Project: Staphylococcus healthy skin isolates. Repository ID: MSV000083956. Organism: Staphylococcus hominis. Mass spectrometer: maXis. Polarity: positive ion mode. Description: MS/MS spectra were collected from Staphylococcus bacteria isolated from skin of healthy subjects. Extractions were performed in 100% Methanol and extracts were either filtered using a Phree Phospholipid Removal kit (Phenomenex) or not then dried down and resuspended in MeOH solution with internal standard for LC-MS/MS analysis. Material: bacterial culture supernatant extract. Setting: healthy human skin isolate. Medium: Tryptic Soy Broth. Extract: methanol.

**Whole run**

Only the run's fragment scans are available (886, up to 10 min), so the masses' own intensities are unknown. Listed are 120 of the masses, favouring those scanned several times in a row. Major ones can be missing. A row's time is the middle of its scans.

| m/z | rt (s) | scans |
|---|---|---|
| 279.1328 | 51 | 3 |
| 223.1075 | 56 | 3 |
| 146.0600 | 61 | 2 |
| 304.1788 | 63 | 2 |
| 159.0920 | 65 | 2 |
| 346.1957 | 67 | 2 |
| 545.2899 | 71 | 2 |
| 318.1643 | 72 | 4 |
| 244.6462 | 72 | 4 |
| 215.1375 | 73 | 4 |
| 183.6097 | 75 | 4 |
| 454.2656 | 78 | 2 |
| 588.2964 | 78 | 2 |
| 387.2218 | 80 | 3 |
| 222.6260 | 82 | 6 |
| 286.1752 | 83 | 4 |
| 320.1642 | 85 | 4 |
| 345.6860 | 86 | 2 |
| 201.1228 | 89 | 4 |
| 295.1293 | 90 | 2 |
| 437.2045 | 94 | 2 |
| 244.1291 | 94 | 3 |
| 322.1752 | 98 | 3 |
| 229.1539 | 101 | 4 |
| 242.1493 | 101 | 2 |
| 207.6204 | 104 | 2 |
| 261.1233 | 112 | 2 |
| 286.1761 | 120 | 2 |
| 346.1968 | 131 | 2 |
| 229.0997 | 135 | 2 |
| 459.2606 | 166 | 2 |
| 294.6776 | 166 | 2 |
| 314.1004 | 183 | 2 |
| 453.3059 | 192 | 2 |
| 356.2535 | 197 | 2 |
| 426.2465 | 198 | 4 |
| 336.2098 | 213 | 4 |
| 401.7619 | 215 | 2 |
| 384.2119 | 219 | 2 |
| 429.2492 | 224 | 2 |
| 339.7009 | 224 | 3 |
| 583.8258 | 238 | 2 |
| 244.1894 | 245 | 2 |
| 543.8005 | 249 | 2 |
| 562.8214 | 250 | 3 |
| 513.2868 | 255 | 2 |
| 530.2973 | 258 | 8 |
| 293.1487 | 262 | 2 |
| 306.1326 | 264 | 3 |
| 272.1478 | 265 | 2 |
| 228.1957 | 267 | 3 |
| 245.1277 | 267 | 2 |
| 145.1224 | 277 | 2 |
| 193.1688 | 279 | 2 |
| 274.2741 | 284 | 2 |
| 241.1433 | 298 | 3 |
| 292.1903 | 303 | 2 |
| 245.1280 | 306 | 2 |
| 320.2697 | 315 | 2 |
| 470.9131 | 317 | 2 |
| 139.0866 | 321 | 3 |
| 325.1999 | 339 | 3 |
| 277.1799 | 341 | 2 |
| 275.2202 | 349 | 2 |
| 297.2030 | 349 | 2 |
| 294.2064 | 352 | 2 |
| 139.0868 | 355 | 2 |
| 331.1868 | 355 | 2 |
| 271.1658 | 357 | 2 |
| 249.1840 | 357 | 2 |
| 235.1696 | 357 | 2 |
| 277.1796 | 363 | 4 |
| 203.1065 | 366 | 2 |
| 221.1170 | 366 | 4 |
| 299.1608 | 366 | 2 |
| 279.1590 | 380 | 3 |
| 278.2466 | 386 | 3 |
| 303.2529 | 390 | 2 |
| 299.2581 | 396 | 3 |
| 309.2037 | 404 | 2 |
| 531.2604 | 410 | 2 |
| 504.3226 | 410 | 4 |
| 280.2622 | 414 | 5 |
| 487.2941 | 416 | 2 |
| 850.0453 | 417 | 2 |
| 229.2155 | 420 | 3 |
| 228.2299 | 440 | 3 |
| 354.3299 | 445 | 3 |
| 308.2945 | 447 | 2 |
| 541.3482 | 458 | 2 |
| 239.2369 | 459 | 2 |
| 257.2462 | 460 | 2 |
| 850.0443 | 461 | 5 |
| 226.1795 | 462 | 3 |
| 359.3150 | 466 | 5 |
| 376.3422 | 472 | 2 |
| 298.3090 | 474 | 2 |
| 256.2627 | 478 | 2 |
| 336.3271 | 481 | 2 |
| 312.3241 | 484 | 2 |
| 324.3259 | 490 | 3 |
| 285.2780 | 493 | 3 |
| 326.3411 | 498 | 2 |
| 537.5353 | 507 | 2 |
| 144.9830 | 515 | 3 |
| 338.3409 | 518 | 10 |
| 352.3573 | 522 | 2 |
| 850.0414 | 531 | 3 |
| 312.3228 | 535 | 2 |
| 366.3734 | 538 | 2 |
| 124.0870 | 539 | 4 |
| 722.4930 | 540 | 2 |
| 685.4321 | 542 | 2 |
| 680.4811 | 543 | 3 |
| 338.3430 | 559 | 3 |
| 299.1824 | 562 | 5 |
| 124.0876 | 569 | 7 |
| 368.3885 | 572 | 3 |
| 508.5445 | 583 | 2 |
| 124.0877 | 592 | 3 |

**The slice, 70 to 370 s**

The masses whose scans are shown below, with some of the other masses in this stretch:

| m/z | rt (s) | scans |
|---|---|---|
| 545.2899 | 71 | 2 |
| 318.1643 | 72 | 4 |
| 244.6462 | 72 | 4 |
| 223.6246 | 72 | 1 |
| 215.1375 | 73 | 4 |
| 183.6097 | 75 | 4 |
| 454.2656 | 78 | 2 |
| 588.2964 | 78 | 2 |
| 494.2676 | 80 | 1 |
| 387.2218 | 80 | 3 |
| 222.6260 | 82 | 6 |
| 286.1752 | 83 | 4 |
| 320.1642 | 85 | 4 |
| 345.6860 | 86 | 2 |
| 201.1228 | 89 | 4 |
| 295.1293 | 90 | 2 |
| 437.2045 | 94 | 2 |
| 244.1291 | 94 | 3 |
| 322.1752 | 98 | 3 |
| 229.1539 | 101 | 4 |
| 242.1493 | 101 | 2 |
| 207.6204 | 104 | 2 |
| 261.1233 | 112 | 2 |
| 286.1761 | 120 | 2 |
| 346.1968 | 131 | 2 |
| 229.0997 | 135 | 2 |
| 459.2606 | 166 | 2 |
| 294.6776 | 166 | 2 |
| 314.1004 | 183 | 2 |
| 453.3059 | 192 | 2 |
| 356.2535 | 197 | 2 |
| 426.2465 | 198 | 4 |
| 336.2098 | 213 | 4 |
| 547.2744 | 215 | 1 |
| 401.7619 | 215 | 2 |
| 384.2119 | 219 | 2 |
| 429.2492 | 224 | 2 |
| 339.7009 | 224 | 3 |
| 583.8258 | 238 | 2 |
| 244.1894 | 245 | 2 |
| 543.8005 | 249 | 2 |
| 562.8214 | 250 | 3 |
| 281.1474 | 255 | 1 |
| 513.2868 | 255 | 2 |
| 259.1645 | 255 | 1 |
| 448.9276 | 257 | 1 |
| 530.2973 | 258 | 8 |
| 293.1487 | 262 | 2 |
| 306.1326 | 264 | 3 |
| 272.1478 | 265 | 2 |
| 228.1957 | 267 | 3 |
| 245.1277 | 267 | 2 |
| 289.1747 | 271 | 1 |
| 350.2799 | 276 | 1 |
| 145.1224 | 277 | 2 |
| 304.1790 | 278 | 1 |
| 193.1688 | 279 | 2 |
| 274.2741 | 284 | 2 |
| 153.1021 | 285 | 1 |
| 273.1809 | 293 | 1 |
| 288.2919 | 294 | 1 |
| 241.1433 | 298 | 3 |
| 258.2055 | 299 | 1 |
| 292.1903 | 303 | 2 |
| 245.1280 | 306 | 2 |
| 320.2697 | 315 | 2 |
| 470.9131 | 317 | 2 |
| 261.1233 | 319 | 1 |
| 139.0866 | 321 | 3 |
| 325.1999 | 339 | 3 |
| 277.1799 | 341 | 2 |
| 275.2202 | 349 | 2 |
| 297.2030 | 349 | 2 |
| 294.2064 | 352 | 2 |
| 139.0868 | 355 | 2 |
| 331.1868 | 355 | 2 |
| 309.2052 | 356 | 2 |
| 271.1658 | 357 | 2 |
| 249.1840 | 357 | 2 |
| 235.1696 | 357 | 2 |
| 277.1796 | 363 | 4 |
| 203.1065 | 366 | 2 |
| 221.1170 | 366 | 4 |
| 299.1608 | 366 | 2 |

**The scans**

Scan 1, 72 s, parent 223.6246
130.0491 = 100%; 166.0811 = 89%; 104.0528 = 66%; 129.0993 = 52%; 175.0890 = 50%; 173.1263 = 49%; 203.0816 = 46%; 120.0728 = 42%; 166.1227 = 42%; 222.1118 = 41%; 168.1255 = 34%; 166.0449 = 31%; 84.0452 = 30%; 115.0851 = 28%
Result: No confident formula. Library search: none.

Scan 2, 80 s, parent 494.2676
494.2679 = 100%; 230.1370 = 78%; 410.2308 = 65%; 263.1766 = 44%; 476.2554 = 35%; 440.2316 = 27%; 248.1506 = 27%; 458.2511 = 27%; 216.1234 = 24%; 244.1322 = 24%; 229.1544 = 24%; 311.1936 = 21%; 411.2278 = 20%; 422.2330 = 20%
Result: Precursor loses H2O to 476.2554, 2 H2O to 458.2511. Tentative formulas, best first: C25H40N3O5S+, score 0.26; C21H40N3O10+, score 0.09. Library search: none.

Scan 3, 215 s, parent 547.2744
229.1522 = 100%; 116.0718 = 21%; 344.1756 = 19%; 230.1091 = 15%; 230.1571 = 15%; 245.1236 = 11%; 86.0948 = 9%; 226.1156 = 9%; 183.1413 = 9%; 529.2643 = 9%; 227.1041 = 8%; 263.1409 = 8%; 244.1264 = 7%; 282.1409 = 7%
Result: Small ions: 116.0718 C5H10NO2+, 86.0948 C5H12N+. No confident formula. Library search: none.

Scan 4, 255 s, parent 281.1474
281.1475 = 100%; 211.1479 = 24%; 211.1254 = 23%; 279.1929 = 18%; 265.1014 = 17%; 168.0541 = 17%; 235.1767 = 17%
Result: The ion is C12H22N2NaO4+. Another ion of the same compound would help confirm this.

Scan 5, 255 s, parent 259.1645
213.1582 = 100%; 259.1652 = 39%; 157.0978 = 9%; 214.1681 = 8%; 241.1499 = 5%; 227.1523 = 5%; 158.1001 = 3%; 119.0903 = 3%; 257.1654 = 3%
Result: Precursor loses CH2O2 to 213.1582. Tentative formulas, best first: C12H23N2O4+, score 0.50. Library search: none.

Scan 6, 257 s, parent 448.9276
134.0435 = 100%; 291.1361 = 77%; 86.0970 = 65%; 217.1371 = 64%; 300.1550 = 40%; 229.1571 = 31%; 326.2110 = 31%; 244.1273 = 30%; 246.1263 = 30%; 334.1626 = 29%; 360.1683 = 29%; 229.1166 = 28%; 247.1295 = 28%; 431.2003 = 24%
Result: Small ions: 86.0970 C5H12N+. Possible markers: 86.0970 (leucine or isoleucine immonium). No confident formula. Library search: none.

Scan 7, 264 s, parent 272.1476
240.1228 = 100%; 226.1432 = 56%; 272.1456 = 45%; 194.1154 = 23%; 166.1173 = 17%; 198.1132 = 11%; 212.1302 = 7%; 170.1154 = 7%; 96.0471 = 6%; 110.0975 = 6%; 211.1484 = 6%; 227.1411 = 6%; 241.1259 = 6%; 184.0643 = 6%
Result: Assigned product ions: 240.1228 C12H18NO4+, 226.1432 C12H20NO3+, 212.1302 C11H18NO3+, 198.1132 C10H16NO3+, 194.1154 C11H16NO2+, 170.1154 C9H16NO2+. Likely formula C13H21NO5 ([M+H]+, ion C13H22NO5+). (p = 0.83) Likely class: Carboxylic acids and derivatives.

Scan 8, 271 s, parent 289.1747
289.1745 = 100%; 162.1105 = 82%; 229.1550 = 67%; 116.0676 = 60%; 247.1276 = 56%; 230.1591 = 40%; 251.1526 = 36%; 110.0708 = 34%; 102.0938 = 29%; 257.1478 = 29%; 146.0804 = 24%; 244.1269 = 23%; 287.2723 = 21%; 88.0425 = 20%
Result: Precursor loses CH4O to 257.1478, C3H6 to 247.1276, C2H4O2 to 229.1550. Small ions: 146.0804 C6H12NO3+. No confident formula. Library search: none.

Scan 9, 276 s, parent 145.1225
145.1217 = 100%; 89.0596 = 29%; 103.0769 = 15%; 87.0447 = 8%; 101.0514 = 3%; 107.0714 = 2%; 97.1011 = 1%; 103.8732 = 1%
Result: Assigned product ions: 103.0769 C5H11O2+, 97.1011 C7H13+, 87.0447 C4H7O2+. Likely formula C8H16O2 ([M+H]+, ion C8H17O2+). (p = 0.95).
Possible structures for C8H16O2 [M+H]+ (probability): octanoate, CCCCCCCC(=O)O (35%); Methyl heptanoate, CCCCCCC(=O)OC (16%); 6-Methylheptanoic acid, CC(C)CCCCC(=O)O (5%); 2-Methylheptanoic acid, CCCCCC(C)C(=O)O (4%); 5-Methylheptanoic acid, CCC(C)CCCC(=O)O (4%); not listed (36%)

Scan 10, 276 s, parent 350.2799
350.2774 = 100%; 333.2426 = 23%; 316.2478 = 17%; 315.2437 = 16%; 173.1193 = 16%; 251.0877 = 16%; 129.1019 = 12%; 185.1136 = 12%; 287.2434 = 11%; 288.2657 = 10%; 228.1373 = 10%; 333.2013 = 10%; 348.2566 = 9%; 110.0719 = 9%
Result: Precursor loses H2O + NH3 to 315.2437. Tentative formulas, best first: C20H36N3O2+, score 0.09. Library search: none.

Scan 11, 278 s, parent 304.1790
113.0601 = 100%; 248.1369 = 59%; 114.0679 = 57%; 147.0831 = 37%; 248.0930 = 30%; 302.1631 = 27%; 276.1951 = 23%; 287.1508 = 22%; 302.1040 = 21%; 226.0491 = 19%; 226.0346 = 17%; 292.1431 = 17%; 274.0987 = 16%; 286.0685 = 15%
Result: Precursor loses NH3 to 287.1508. No confident formula. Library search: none.

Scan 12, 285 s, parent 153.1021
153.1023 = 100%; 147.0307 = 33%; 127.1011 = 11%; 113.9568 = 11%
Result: Ion formula probably C8H13N2O+.

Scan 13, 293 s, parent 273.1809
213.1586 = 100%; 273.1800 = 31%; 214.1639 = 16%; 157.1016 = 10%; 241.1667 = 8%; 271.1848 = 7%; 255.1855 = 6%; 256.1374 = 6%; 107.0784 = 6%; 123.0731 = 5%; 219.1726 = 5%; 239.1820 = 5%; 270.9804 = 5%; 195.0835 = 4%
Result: Precursor loses C2H4O2 to 213.1586. Tentative formulas, best first: C13H25N2O4+, score 0.18. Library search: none.

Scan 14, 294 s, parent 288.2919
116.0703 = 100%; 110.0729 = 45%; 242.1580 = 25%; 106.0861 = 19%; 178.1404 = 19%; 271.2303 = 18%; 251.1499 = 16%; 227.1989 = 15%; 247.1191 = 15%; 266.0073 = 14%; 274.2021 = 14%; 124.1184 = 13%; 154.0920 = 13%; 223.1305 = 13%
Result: Small ions: 106.0861 C4H12NO2+. No confident formula. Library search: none.

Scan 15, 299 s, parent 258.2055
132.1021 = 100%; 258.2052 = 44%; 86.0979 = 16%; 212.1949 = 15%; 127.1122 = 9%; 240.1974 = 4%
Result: Peaks explained: 240.1974 C14H26NO2+, 132.1021 C6H14NO2+, 127.1122 C8H15O+, 86.0979 C5H12N+. Likely formula C14H27NO3 ([M+H]+, ion C14H28NO3+). (p = 0.98) Likely class: Carboxylic acids and derivatives.

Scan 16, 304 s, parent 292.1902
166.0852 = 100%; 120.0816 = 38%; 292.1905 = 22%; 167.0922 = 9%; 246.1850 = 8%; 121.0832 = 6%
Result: Fragment formulas: 166.0852 C9H12NO2+, 120.0816 C8H10N+. [M+H]+ of C17H25NO3. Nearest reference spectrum Phe-C8:0, CCCCCCCC(=O)NC(Cc1ccccc1)C(=O)O; the fit is partial, so an isomer is as likely.

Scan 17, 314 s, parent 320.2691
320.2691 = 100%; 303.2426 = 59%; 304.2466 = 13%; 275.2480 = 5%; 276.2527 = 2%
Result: Fragment formulas: 303.2426 C19H31N2O+, 275.2480 C18H31N2+. Likely formula C19H33N3O ([M+H]+, ion C19H34N3O+). (p = 0.96).
Possible structures for C19H33N3O [M+H]+ (probability): CC(C)CC(CCN(C(C)C)C(C)C)(C(N)=O)c1ccccn1 (23%); 3-tetradecylpyrazine-2-carboxamide, CCCCCCCCCCCCCCc1nccnc1C(N)=O (6%); not listed (71%)

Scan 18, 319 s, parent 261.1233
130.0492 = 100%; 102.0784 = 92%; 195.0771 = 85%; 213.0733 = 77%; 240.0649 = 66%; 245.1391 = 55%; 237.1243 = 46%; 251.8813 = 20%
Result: Tentative formulas, best first: C14H17N2O3+, score 0.51. If right, neutral C14H16N2O3, [M+H]+. If C14H17N2O3+: fragment formulas: 195.0771 C9H11N2O3+, 130.0492 C5H8NO3+. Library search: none.

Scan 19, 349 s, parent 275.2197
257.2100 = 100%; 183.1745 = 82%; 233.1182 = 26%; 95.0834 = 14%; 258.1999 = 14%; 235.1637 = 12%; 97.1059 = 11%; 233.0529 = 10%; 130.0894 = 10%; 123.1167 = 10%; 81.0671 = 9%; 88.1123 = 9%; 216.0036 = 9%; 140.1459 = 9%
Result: Fragment formulas: 257.2100 C15H29O3+, 183.1745 C12H23O+, 123.1167 C9H15+. [M+H]+ of MG 12:0, C15H30O4. (p = 1.00)

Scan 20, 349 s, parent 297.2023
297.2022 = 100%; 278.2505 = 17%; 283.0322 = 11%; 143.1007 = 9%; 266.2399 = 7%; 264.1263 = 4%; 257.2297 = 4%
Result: Appears at about the same time as scan 19, and together they fit one molecule, C15H30O4, as [M+H]+ there and [M+Na]+ here. So this ion is probably C15H30NaO4+.

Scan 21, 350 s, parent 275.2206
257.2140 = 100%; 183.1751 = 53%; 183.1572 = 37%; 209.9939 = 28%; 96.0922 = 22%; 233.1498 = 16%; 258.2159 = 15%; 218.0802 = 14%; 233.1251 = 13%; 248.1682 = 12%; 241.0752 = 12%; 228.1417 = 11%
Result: The ion is C15H31O4+.

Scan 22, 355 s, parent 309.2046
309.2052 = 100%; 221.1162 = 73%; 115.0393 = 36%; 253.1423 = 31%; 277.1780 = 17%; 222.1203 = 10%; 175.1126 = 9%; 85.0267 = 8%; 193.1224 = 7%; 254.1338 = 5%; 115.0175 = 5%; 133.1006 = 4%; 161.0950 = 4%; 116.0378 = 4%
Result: Assigned product ions: 253.1423 C14H21O4+, 221.1162 C13H17O3+, 115.0393 C5H7O3+. Likely formula C18H28O4 ([M+H]+, ion C18H29O4+). (p = 0.90)

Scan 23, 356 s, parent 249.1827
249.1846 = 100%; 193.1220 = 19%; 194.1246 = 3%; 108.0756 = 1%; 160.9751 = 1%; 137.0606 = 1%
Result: Precursor loses C4H8 to 193.1220. Likely 3',5'-Bis(tert-butyl)-4'-hydroxyacetophenone, CC(=O)c1cc(C(C)(C)C)c(O)c(C(C)(C)C)c1 (C16H24O2, [M+H]+). (p = 0.86).
Possible structures for C16H24O2 [M+H]+ (probability): 3',5'-Bis(tert-butyl)-4'-hydroxyacetophenone, CC(=O)c1cc(C(C)(C)C)c(O)c(C(C)(C)C)c1 (86%); 1-(3,5-dibutyl-4-hydroxyphenyl)ethanone, CCCCc1cc(C(C)=O)cc(CCCC)c1O (4%); not listed (10%)

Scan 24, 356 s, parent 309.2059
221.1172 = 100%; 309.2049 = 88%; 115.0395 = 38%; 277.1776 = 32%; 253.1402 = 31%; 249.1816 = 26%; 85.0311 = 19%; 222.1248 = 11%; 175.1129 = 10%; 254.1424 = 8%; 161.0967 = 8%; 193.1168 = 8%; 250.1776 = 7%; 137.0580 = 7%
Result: Precursor loses CH4O to 277.1776. Assigned product ions: 277.1776 C17H25O3+, 253.1402 C14H21O4+, 249.1816 C16H25O2+, 221.1172 C13H17O3+, 175.1129 C12H15O+, 115.0395 C5H7O3+. Likely formula C18H28O4 ([M+H]+, ion C18H29O4+). (p = 0.72)

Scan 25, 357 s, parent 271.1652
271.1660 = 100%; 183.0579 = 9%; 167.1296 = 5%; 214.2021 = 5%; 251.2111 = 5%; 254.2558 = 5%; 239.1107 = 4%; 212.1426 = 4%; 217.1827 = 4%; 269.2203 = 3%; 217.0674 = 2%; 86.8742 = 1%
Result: Comes out with scan 23, and the two masses fit one molecule, C16H24O2, as [M+H]+ there and [M+Na]+ here. So this ion is probably C16H24NaO2+.

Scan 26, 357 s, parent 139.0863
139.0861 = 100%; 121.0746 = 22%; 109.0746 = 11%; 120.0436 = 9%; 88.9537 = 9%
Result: Assigned ions: 121.0746 C7H9N2+, 109.0746 C6H9N2+. Likely formula C7H10N2O ([M+H]+, ion C7H11N2O+). (p = 0.90)

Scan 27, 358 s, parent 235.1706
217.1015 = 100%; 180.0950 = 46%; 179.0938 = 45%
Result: Ion formula probably C15H23O2+. A better scan would help confirm this.

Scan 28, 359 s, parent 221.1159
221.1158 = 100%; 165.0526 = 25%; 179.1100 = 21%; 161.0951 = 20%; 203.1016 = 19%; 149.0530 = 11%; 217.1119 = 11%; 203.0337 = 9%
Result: Precursor loses C4H8 to 165.0526, C2H4O2 to 161.0951. The ion is C13H17O3+. A better scan would help confirm this.

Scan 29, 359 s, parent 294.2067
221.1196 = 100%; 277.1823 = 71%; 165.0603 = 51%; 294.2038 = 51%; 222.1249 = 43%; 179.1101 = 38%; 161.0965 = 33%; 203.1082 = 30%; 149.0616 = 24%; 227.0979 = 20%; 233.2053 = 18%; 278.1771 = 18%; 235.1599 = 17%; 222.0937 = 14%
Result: Precursor loses NH3 to 277.1823. Fragments: 277.1823 C17H25O3+, 161.0965 C11H13O+. Likely formula C17H27NO3 ([M+H]+, ion C17H28NO3+). Much of the strong signal is not assigned to this ion.

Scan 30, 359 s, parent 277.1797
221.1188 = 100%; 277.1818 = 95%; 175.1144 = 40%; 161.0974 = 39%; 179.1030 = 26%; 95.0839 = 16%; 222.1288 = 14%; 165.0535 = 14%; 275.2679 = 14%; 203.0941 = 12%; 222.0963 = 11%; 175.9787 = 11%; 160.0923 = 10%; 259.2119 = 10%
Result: Precursor loses C4H8 to 221.1188. Fragments: 221.1188 C13H17O3+, 165.0535 C9H9O3+, 161.0974 C11H13O+, 95.0839 C7H11+. Ion formula probably C17H25O3+. (p = 0.69)

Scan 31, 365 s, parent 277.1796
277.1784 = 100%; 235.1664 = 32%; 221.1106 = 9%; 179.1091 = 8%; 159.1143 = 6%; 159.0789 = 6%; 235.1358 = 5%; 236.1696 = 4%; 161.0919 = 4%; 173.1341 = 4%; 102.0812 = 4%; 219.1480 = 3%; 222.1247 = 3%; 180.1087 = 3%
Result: Assigned product ions: 235.1664 C15H23O2+, 173.1341 C13H17+, 159.0789 C11H11O+. Ion formula probably C17H25O3+. (p = 0.78)

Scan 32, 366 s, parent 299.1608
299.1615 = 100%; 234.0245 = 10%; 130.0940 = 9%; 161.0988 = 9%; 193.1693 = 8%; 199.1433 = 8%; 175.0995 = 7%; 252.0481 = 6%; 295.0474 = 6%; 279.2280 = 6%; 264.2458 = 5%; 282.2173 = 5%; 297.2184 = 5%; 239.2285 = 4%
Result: Ion formula probably C17H24NaO3+. Another ion of the same compound would help confirm this.

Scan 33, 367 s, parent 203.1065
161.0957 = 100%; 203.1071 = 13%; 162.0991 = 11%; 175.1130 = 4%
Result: Peaks explained: 175.1130 C12H15O+, 161.0957 C11H13O+. The ion is C13H15O2+. (p = 0.98)

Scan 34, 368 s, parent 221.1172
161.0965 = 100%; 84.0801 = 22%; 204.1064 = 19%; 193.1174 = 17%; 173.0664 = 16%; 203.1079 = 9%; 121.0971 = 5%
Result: Precursor loses C2H4O2 to 161.0965. Small ions: 84.0801 C5H10N+. Possible markers: 84.0801 (lysine or pipecolate immonium). No confident formula. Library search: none.

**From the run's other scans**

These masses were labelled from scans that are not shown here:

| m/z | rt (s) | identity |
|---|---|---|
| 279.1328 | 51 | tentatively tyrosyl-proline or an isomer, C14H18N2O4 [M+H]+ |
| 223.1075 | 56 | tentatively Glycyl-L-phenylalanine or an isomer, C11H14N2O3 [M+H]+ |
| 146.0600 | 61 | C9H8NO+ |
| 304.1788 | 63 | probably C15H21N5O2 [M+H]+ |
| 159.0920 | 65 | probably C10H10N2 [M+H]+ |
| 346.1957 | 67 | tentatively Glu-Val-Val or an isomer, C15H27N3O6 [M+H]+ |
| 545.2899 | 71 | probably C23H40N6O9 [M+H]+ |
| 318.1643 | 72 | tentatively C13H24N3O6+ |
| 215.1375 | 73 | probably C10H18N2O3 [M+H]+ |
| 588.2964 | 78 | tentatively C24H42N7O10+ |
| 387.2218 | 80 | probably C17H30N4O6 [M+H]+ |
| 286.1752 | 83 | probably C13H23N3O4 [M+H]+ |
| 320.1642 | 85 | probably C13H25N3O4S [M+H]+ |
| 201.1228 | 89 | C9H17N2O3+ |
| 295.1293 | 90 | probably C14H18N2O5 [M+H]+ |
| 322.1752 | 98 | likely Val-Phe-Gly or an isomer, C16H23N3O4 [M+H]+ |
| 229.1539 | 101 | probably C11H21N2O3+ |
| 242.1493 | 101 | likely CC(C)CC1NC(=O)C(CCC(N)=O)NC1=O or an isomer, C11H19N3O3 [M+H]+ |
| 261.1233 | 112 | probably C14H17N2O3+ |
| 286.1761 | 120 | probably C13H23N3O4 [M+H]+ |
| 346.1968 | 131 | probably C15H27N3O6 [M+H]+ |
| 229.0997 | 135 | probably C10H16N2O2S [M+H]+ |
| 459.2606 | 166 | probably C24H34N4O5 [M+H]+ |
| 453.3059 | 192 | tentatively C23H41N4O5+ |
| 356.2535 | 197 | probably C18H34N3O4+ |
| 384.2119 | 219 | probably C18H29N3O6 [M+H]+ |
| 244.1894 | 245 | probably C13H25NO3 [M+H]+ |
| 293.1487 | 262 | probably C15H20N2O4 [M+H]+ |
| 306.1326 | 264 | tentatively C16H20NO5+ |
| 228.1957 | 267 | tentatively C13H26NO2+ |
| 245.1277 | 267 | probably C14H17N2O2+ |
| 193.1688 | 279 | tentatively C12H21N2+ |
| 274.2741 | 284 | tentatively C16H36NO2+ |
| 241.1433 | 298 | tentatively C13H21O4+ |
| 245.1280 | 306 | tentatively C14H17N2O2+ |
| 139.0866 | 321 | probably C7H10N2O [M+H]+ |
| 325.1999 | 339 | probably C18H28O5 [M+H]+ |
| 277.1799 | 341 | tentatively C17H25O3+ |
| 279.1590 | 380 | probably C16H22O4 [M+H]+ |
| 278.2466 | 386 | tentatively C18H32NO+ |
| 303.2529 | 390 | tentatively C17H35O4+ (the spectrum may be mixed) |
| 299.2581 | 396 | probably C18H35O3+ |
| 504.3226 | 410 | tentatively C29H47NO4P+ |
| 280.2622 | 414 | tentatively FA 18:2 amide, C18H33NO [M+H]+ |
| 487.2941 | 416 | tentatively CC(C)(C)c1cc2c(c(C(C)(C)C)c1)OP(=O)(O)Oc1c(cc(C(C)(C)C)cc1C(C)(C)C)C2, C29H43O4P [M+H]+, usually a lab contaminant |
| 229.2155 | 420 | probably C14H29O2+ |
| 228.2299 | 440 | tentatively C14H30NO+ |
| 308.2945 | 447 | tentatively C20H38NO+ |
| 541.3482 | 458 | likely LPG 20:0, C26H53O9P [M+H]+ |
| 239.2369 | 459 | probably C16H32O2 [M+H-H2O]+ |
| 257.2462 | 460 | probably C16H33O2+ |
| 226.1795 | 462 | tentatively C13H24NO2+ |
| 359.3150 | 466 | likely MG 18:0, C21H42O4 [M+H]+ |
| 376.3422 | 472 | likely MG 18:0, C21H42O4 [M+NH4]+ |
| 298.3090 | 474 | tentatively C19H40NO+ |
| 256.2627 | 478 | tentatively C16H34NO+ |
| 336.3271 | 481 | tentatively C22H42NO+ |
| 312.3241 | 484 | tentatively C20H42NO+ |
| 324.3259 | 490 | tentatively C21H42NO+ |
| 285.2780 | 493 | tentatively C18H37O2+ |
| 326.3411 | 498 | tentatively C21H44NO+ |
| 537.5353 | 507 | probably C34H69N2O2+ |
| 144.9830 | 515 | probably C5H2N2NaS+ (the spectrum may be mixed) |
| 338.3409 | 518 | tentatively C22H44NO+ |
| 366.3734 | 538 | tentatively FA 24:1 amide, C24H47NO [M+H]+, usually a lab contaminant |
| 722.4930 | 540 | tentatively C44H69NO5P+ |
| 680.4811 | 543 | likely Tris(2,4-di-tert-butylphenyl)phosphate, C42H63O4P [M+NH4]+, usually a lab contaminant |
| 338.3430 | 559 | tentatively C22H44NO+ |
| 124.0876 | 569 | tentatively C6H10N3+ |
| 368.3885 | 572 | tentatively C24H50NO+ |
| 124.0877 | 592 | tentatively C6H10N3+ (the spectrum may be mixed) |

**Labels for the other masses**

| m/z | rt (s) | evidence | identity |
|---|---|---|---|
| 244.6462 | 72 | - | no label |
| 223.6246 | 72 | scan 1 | no label |
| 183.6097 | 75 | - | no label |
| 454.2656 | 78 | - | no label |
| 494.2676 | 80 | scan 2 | no label |
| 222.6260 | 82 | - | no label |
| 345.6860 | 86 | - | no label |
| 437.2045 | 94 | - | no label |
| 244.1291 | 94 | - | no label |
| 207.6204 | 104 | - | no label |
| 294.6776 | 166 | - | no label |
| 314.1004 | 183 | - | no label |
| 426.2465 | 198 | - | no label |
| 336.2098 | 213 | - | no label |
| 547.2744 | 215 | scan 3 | no label |
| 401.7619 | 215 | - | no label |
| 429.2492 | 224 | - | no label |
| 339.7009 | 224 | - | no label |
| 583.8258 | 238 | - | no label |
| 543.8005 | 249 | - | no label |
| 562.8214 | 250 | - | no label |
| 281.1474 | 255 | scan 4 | probably C12H22N2NaO4+ |
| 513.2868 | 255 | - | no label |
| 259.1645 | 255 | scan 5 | no label |
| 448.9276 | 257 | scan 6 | no label |
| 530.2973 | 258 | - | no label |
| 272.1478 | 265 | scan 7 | probably C13H21NO5 [M+H]+ |
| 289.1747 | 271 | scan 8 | no label |
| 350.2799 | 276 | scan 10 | no label |
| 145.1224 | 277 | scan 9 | probably C8H16O2 [M+H]+ |
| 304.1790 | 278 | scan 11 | no label |
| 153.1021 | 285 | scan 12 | tentatively C8H13N2O+ |
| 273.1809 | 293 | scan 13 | no label |
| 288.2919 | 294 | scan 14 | no label |
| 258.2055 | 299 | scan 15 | probably C14H27NO3 [M+H]+ |
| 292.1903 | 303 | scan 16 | tentatively Phe-C8:0 or an isomer, C17H25NO3 [M+H]+ |
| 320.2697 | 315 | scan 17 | probably C19H33N3O [M+H]+ |
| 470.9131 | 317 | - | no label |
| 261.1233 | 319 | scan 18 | no label |
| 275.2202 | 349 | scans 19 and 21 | MG 12:0, C15H30O4 [M+H]+ |
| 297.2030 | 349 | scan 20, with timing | probably [M+Na]+ of the molecule that gives 275.2202 (MG 12:0) |
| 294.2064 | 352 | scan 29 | probably C17H27NO3 [M+H]+ (the spectrum may be mixed) |
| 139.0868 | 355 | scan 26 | probably C7H10N2O [M+H]+ |
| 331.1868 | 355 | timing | probably [M+Na]+ of the molecule that gives 309.2052 (C18H28O4) |
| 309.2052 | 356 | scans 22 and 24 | probably C18H28O4 [M+H]+ |
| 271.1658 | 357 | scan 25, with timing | probably [M+Na]+ of the molecule that gives 249.1840 (likely 3',5'-Bis(tert-butyl)-4'-hydroxyacetophenone), usually a lab contaminant |
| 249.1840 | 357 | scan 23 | likely 3',5'-Bis(tert-butyl)-4'-hydroxyacetophenone, C16H24O2 [M+H]+, usually a lab contaminant |
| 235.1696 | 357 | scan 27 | tentatively C15H23O2+ |
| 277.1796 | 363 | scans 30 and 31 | tentatively C17H25O3+ |
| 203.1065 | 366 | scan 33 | C13H15O2+ |
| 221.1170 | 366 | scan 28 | probably C13H17O3+ |
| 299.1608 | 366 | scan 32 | tentatively C17H24NaO3+ |
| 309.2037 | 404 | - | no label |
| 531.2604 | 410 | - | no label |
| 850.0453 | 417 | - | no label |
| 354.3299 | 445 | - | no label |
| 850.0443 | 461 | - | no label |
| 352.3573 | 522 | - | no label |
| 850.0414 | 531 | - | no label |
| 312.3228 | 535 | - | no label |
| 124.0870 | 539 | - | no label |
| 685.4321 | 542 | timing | probably [M+Na]+ of the molecule that gives 680.4811 (likely Tris(2,4-di-tert-butylphenyl)phosphate), usually a lab contaminant |
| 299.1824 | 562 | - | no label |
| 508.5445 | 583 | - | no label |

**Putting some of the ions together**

- At 349 s, 2 masses probably come from one molecule, MG 12:0 (C15H30O4): 275.2202 [M+H]+ and 297.2030 [M+Na]+.
- At 356 s, 2 masses probably come from one molecule, C18H28O4: 309.2052 [M+H]+ and 331.1868 [M+Na]+.
- At 357 s, 2 masses probably come from one molecule, likely 3',5'-Bis(tert-butyl)-4'-hydroxyacetophenone (C16H24O2), usually a lab contaminant: 249.1840 [M+H]+ and 271.1658 [M+Na]+.
- At 543 s, 2 masses probably come from one molecule, likely Tris(2,4-di-tert-butylphenyl)phosphate (C42H63O4P), usually a lab contaminant: 680.4811 [M+NH4]+ and 685.4321 [M+Na]+.